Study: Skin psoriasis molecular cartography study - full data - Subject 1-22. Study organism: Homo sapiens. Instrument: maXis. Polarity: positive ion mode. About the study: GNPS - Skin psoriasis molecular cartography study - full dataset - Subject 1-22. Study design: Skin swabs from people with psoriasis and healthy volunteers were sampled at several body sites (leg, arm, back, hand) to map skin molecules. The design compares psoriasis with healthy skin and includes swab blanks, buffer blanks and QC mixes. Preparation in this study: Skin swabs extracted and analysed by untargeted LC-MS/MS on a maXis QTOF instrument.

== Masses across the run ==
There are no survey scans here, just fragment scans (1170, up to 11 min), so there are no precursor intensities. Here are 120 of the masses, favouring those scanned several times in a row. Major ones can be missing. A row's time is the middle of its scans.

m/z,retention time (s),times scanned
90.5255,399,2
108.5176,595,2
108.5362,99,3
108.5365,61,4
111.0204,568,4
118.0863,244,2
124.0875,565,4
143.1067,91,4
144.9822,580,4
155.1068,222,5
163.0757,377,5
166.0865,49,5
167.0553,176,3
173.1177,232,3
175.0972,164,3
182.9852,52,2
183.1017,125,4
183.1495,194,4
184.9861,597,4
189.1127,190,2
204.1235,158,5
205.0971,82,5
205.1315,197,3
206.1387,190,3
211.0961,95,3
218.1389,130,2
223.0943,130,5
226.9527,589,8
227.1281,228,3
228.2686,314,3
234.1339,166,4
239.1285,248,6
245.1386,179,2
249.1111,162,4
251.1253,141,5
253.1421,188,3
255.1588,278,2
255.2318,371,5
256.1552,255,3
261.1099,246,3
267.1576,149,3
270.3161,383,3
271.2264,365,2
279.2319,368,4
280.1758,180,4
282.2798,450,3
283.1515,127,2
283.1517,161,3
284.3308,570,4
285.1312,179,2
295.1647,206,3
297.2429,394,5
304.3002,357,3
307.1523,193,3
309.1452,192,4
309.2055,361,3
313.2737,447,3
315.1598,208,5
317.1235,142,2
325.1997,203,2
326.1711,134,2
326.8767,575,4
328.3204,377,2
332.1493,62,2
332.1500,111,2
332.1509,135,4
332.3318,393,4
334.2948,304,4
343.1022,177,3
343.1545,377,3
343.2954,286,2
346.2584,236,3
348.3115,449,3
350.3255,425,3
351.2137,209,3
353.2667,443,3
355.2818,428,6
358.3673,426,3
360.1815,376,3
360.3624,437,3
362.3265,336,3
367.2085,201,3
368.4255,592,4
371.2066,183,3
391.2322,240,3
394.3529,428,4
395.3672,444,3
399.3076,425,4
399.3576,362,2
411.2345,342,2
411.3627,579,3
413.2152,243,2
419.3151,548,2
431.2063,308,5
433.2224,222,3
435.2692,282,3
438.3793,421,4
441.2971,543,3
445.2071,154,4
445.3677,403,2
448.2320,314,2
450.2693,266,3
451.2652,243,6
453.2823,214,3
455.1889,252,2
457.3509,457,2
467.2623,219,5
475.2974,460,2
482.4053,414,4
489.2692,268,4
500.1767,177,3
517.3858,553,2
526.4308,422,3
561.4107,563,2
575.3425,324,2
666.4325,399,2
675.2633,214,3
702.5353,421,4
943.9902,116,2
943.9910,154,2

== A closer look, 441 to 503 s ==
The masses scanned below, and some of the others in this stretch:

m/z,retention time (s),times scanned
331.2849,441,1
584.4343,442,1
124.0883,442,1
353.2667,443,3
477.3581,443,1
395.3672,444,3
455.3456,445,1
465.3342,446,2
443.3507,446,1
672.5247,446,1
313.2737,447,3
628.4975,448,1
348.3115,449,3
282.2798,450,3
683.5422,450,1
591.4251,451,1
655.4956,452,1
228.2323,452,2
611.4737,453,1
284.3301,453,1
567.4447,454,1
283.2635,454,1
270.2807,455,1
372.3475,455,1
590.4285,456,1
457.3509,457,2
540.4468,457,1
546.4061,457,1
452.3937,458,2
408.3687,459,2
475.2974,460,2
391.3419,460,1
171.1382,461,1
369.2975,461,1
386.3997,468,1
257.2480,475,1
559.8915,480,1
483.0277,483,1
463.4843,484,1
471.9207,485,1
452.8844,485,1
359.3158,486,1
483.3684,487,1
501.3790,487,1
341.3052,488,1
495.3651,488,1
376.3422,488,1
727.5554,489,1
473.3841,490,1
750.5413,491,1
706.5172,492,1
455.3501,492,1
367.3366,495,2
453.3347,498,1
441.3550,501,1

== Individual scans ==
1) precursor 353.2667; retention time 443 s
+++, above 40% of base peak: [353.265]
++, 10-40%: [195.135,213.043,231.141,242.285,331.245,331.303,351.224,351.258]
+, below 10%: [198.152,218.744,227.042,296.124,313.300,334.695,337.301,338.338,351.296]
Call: Ion formula C19H38NaO4+; adduct and structure open. This ion alone may not settle the call.

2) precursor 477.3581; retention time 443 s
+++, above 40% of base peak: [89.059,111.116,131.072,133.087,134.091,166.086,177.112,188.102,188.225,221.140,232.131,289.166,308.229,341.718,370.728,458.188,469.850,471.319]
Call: Ion formula probably C29H49O5+. Some main peaks are unassigned, so the spectrum may be mixed.

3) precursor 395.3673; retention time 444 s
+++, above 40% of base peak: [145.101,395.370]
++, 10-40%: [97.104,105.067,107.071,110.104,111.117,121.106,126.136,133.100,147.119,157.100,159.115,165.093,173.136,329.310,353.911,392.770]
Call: Ion formula probably C29H47+. Some main peaks are unassigned, so the spectrum may be mixed.

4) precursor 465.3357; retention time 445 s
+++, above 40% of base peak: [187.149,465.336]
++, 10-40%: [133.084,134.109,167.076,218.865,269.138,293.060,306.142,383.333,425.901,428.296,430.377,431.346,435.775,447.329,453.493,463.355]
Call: Ion formula probably C29H46NaO3+. This ion alone may not settle the call. Some main peaks are unassigned, so the spectrum may be mixed.

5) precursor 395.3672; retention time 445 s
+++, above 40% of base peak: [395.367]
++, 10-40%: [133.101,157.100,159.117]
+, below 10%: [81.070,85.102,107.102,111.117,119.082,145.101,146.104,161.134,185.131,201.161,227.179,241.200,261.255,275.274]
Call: Ion formula C29H47+; adduct and structure open.
Peak assignments:
  81.070 C6H9+
  85.102 C6H13+
  111.117 C8H15+
  133.101 C10H13+
  145.101 C11H13+
  157.100 C12H13+
  159.117 C12H15+
  227.179 C17H23+ loss of C12H24
  275.274 C20H35+ loss of C9H12
  395.367 precursor
Ranked candidates:
  Ikshusterol, CCC(CCC(C)C1CCC2C3C(O)C=C4CC(O)CCC4(C)C3CCC12C)C(C)C as [M+H-2H2O]+, p=0.13
  CCC(C=CC(C)C1CCC2C3C=CC45CC4CCC5(C)C3CCC12C)C(C)C as [M+H]+, p=0.04
  not listed, p=0.83

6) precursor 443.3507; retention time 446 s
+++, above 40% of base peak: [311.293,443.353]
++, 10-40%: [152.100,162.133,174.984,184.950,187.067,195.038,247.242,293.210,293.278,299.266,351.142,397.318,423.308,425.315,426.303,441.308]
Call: Ion formula probably C29H47O3+. Some main peaks are unassigned, so the spectrum may be mixed.

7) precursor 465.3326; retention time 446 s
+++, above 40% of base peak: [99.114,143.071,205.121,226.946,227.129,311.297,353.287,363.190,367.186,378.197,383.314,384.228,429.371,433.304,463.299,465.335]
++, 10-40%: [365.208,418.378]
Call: Ion formula probably C29H46NaO3+. This ion alone may not settle the call. Some main peaks are unassigned, so the spectrum may be mixed.

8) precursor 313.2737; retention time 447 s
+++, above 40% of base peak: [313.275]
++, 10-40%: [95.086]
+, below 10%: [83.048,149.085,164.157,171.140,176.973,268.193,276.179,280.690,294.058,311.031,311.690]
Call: Ion formula probably C19H37O3+.

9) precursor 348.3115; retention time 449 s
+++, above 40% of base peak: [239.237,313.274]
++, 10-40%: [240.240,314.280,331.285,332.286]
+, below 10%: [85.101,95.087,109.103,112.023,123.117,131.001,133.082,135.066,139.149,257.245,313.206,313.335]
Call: Tentative: MG 16:0 (C19H38O4, [M+NH4]+). (monoacylglycerol).
Peak assignments:
  85.101 C6H13+
  123.117 C9H15+
  239.237 C16H31O+
  257.245 C16H33O2+ loss of C3H9NO2
  313.274 C19H37O3+ loss of H2O + NH3
  331.285 C19H39O4+ loss of NH3

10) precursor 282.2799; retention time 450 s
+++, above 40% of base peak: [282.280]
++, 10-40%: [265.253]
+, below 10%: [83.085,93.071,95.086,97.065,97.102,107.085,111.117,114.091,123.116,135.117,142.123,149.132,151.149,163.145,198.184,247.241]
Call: Ion formula C18H36NO+; adduct and structure open. Likely class: Fatty Acyls.
Peak assignments:
  83.085 C6H11+ loss of C12H25NO
  93.071 C7H9+
  95.086 C7H11+ loss of C11H25NO
  97.065 C6H9O+ loss of C12H27N
  97.102 C7H13+ loss of C11H23NO
  107.085 C8H11+
  111.117 C8H15+ loss of C10H21NO
  114.091 C6H12NO+ loss of C12H24
  123.116 C9H15+ loss of C9H21NO
  135.117 C10H15+
  142.123 C8H16NO+ loss of C10H20
  149.132 C11H17+
  151.149 C11H19+ loss of C7H17NO
  198.184 C12H24NO+ loss of C6H12
  247.241 C18H31+ loss of H2O + NH3
  265.253 C18H33O+ loss of NH3
  282.280 precursor

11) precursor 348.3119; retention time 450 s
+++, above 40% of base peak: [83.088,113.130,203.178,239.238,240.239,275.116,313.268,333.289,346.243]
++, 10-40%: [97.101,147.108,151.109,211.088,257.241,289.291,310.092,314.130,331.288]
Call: Ion formula probably C19H42NO4+. Some main peaks are unassigned, so the spectrum may be mixed.

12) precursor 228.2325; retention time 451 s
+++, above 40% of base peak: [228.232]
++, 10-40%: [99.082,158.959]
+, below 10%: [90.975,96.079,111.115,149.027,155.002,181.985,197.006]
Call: Ion formula probably C14H30NO+. A better scan would help confirm this.

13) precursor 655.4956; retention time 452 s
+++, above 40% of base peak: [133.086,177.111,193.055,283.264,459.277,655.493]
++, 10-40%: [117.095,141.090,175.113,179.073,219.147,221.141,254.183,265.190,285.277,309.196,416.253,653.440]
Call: Ion formula probably C34H71O11+. This ion alone may not settle the call. Some main peaks are unassigned, so the spectrum may be mixed.

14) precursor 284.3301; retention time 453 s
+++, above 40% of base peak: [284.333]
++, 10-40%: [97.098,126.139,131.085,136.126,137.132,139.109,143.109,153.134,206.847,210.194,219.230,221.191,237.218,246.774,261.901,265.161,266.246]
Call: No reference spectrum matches. No formula scored well.

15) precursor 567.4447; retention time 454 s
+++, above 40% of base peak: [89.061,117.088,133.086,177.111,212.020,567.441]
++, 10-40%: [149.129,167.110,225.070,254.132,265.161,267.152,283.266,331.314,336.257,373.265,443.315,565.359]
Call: Ion formula probably C30H63O9+. A better scan would help confirm this. Some main peaks are unassigned, so the spectrum may be mixed.

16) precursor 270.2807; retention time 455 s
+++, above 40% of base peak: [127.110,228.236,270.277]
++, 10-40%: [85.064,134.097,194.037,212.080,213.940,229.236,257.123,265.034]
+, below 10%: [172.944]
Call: Ion formula probably C17H36NO+. A better scan would help confirm this. Some main peaks are unassigned, so the spectrum may be mixed.

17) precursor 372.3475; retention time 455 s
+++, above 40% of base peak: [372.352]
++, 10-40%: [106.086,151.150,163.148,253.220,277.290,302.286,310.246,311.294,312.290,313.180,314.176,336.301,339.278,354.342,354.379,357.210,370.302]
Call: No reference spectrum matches. No formula scored well. Fragments with one fitting formula: 163.148 C12H19+, 106.086 C4H12NO2+.

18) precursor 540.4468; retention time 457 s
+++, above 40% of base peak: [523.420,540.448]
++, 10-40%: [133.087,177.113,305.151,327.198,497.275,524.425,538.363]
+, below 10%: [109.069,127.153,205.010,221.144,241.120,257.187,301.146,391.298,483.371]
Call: Ion formula probably C28H62NO8+.

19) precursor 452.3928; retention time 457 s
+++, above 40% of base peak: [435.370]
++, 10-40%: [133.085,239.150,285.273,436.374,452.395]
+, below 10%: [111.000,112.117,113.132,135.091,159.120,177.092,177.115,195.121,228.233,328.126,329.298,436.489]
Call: Ion C24H54NO6+, likely [M+NH4]+ of C24H50O6; structure open. Likely class: Organooxygen compounds. A better scan would help confirm this.
Peak assignments:
  113.132 C8H17+
  195.121 C8H19O5+
  228.233 C14H30NO+
  239.150 C10H23O6+
  435.370 C24H51O6+ loss of NH3
  452.395 precursor
Ranked candidates for C24H50O6 [M+NH4]+:
  CCCCCCCCCCCCCCOCCOCCOCCOCCOCCO, p=0.47
  not listed, p=0.53

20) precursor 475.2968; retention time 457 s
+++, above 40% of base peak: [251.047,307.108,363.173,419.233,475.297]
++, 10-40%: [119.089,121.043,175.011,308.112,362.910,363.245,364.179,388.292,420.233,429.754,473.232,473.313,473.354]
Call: Ion formula probably C28H44O4P+. Likely class: Organic phosphoric acids and derivatives.
Peak assignments:
  307.108 C16H20O4P+ loss of C12H24
  363.173 C20H28O4P+ loss of C8H16
  364.179 C20H29O4P+•
  419.233 C24H36O4P+ loss of C4H8
  475.297 precursor
Ranked candidates for C28H43O4P [M+H]+:
  CC(C)(C)CC(C)(C)c1ccc(OP(=O)(O)Oc2ccc(C(C)(C)CC(C)(C)C)cc2)cc1, p=0.19
  bis(2,4-ditert-butylphenyl) hydrogen phosphate, CC(C)(C)c1ccc(OP(=O)(O)Oc2ccc(C(C)(C)C)cc2C(C)(C)C)c(C(C)(C)C)c1, p=0.05
  bis(4-octylphenyl) hydrogen phosphate, CCCCCCCCc1ccc(OP(=O)(O)Oc2ccc(CCCCCCCC)cc2)cc1, p=0.04
  not listed, p=0.72

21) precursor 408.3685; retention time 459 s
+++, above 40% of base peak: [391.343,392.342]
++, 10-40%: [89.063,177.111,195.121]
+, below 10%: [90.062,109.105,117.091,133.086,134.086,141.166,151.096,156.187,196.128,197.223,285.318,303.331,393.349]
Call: Ion formula probably C22H50NO5+. A better scan would help confirm this.

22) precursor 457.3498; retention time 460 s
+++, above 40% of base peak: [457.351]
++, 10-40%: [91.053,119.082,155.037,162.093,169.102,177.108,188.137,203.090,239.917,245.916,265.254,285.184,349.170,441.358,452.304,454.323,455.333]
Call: Elutes with scan 19, and together they fit one molecule, C24H50O6, as [M+NH4]+ there and [M+Na]+ here. That would make the ion C24H50NaO6+.

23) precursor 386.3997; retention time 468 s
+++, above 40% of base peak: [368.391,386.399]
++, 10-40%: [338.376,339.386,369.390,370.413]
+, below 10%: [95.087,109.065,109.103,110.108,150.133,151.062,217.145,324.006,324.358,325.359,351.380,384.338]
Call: Ion C24H52NO2+, likely [M+H]+ of C24H51NO2; structure open.

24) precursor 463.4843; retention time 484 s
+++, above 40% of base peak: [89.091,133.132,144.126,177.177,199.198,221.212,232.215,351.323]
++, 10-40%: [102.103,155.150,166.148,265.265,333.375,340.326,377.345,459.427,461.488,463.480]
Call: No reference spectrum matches. No formula scored well. Fragments with one fitting formula: 102.103 C4H12N3+.

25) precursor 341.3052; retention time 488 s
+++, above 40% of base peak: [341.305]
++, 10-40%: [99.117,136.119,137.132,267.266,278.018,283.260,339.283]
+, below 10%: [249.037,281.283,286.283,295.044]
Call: Ion formula probably C21H41O3+. This ion alone may not settle the call.

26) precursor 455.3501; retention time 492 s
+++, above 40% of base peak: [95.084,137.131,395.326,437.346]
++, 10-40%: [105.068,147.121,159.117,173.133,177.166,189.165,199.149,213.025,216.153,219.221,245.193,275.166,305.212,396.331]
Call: Ion formula probably C30H47O3+.

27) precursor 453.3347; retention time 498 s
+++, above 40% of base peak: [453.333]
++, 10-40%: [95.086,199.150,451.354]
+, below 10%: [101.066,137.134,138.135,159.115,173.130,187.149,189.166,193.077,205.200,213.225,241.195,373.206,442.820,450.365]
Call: Ion formula probably C30H45O3+.

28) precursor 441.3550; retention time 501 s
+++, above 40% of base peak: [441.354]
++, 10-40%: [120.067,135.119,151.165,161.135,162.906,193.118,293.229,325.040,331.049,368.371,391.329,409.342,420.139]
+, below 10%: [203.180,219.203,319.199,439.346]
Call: Ion formula probably C24H50NaO5+. This ion alone may not settle the call. Some main peaks are unassigned, so the spectrum may be mixed.

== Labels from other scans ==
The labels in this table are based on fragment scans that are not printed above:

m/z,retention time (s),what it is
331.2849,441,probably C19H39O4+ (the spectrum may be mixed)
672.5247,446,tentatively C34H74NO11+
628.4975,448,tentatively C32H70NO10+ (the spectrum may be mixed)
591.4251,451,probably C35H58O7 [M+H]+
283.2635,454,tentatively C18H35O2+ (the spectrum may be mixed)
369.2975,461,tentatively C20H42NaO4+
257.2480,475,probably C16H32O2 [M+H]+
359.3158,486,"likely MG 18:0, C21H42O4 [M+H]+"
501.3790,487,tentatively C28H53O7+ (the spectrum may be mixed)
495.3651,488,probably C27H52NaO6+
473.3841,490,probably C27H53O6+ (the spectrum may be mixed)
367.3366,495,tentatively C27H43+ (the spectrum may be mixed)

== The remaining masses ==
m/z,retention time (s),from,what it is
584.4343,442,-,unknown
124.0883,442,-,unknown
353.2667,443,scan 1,probably C19H38NaO4+
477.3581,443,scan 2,tentatively C29H49O5+ (the spectrum may be mixed)
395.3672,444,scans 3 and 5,tentatively C29H47+ (the spectrum may be mixed)
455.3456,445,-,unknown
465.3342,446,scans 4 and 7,tentatively C29H46NaO3+ (the spectrum may be mixed)
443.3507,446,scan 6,tentatively C29H47O3+ (the spectrum may be mixed)
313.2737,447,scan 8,tentatively C19H37O3+
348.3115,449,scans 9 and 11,"tentatively MG 16:0 or an isomer, C19H38O4 [M+NH4]+"
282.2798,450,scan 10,C18H36NO+
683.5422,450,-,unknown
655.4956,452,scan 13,tentatively C34H71O11+ (the spectrum may be mixed)
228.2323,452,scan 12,tentatively C14H30NO+
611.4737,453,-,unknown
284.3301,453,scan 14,unknown
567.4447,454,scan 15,tentatively C30H63O9+ (the spectrum may be mixed)
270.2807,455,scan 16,tentatively C17H36NO+ (the spectrum may be mixed)
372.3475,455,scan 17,unknown
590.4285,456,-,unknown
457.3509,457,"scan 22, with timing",probably [M+Na]+ of the molecule that gives 452.3937 (C24H50O6)
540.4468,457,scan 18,tentatively C28H62NO8+
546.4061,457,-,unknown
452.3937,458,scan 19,probably C24H50O6 [M+NH4]+
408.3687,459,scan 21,tentatively C22H50NO5+
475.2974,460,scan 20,tentatively C28H44O4P+
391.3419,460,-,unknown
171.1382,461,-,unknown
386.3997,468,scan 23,probably C24H51NO2 [M+H]+
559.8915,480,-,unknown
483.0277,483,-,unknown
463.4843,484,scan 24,unknown
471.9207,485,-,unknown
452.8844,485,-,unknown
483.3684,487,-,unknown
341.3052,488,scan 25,tentatively C21H41O3+
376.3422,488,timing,probably [M+NH4]+ of the molecule that gives 359.3158 (likely MG 18:0)
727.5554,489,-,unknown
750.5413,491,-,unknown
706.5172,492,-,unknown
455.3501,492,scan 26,tentatively C30H47O3+
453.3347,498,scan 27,tentatively C30H45O3+
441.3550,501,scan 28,tentatively C24H50NaO5+ (the spectrum may be mixed)

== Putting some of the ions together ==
- At 458 s, 2 masses probably come from one molecule, C24H50O6: 452.3937 [M+NH4]+ and 457.3509 [M+Na]+.
- At 486 s, 2 masses probably come from one molecule, likely MG 18:0 (C21H42O4): 359.3158 [M+H]+ and 376.3422 [M+NH4]+.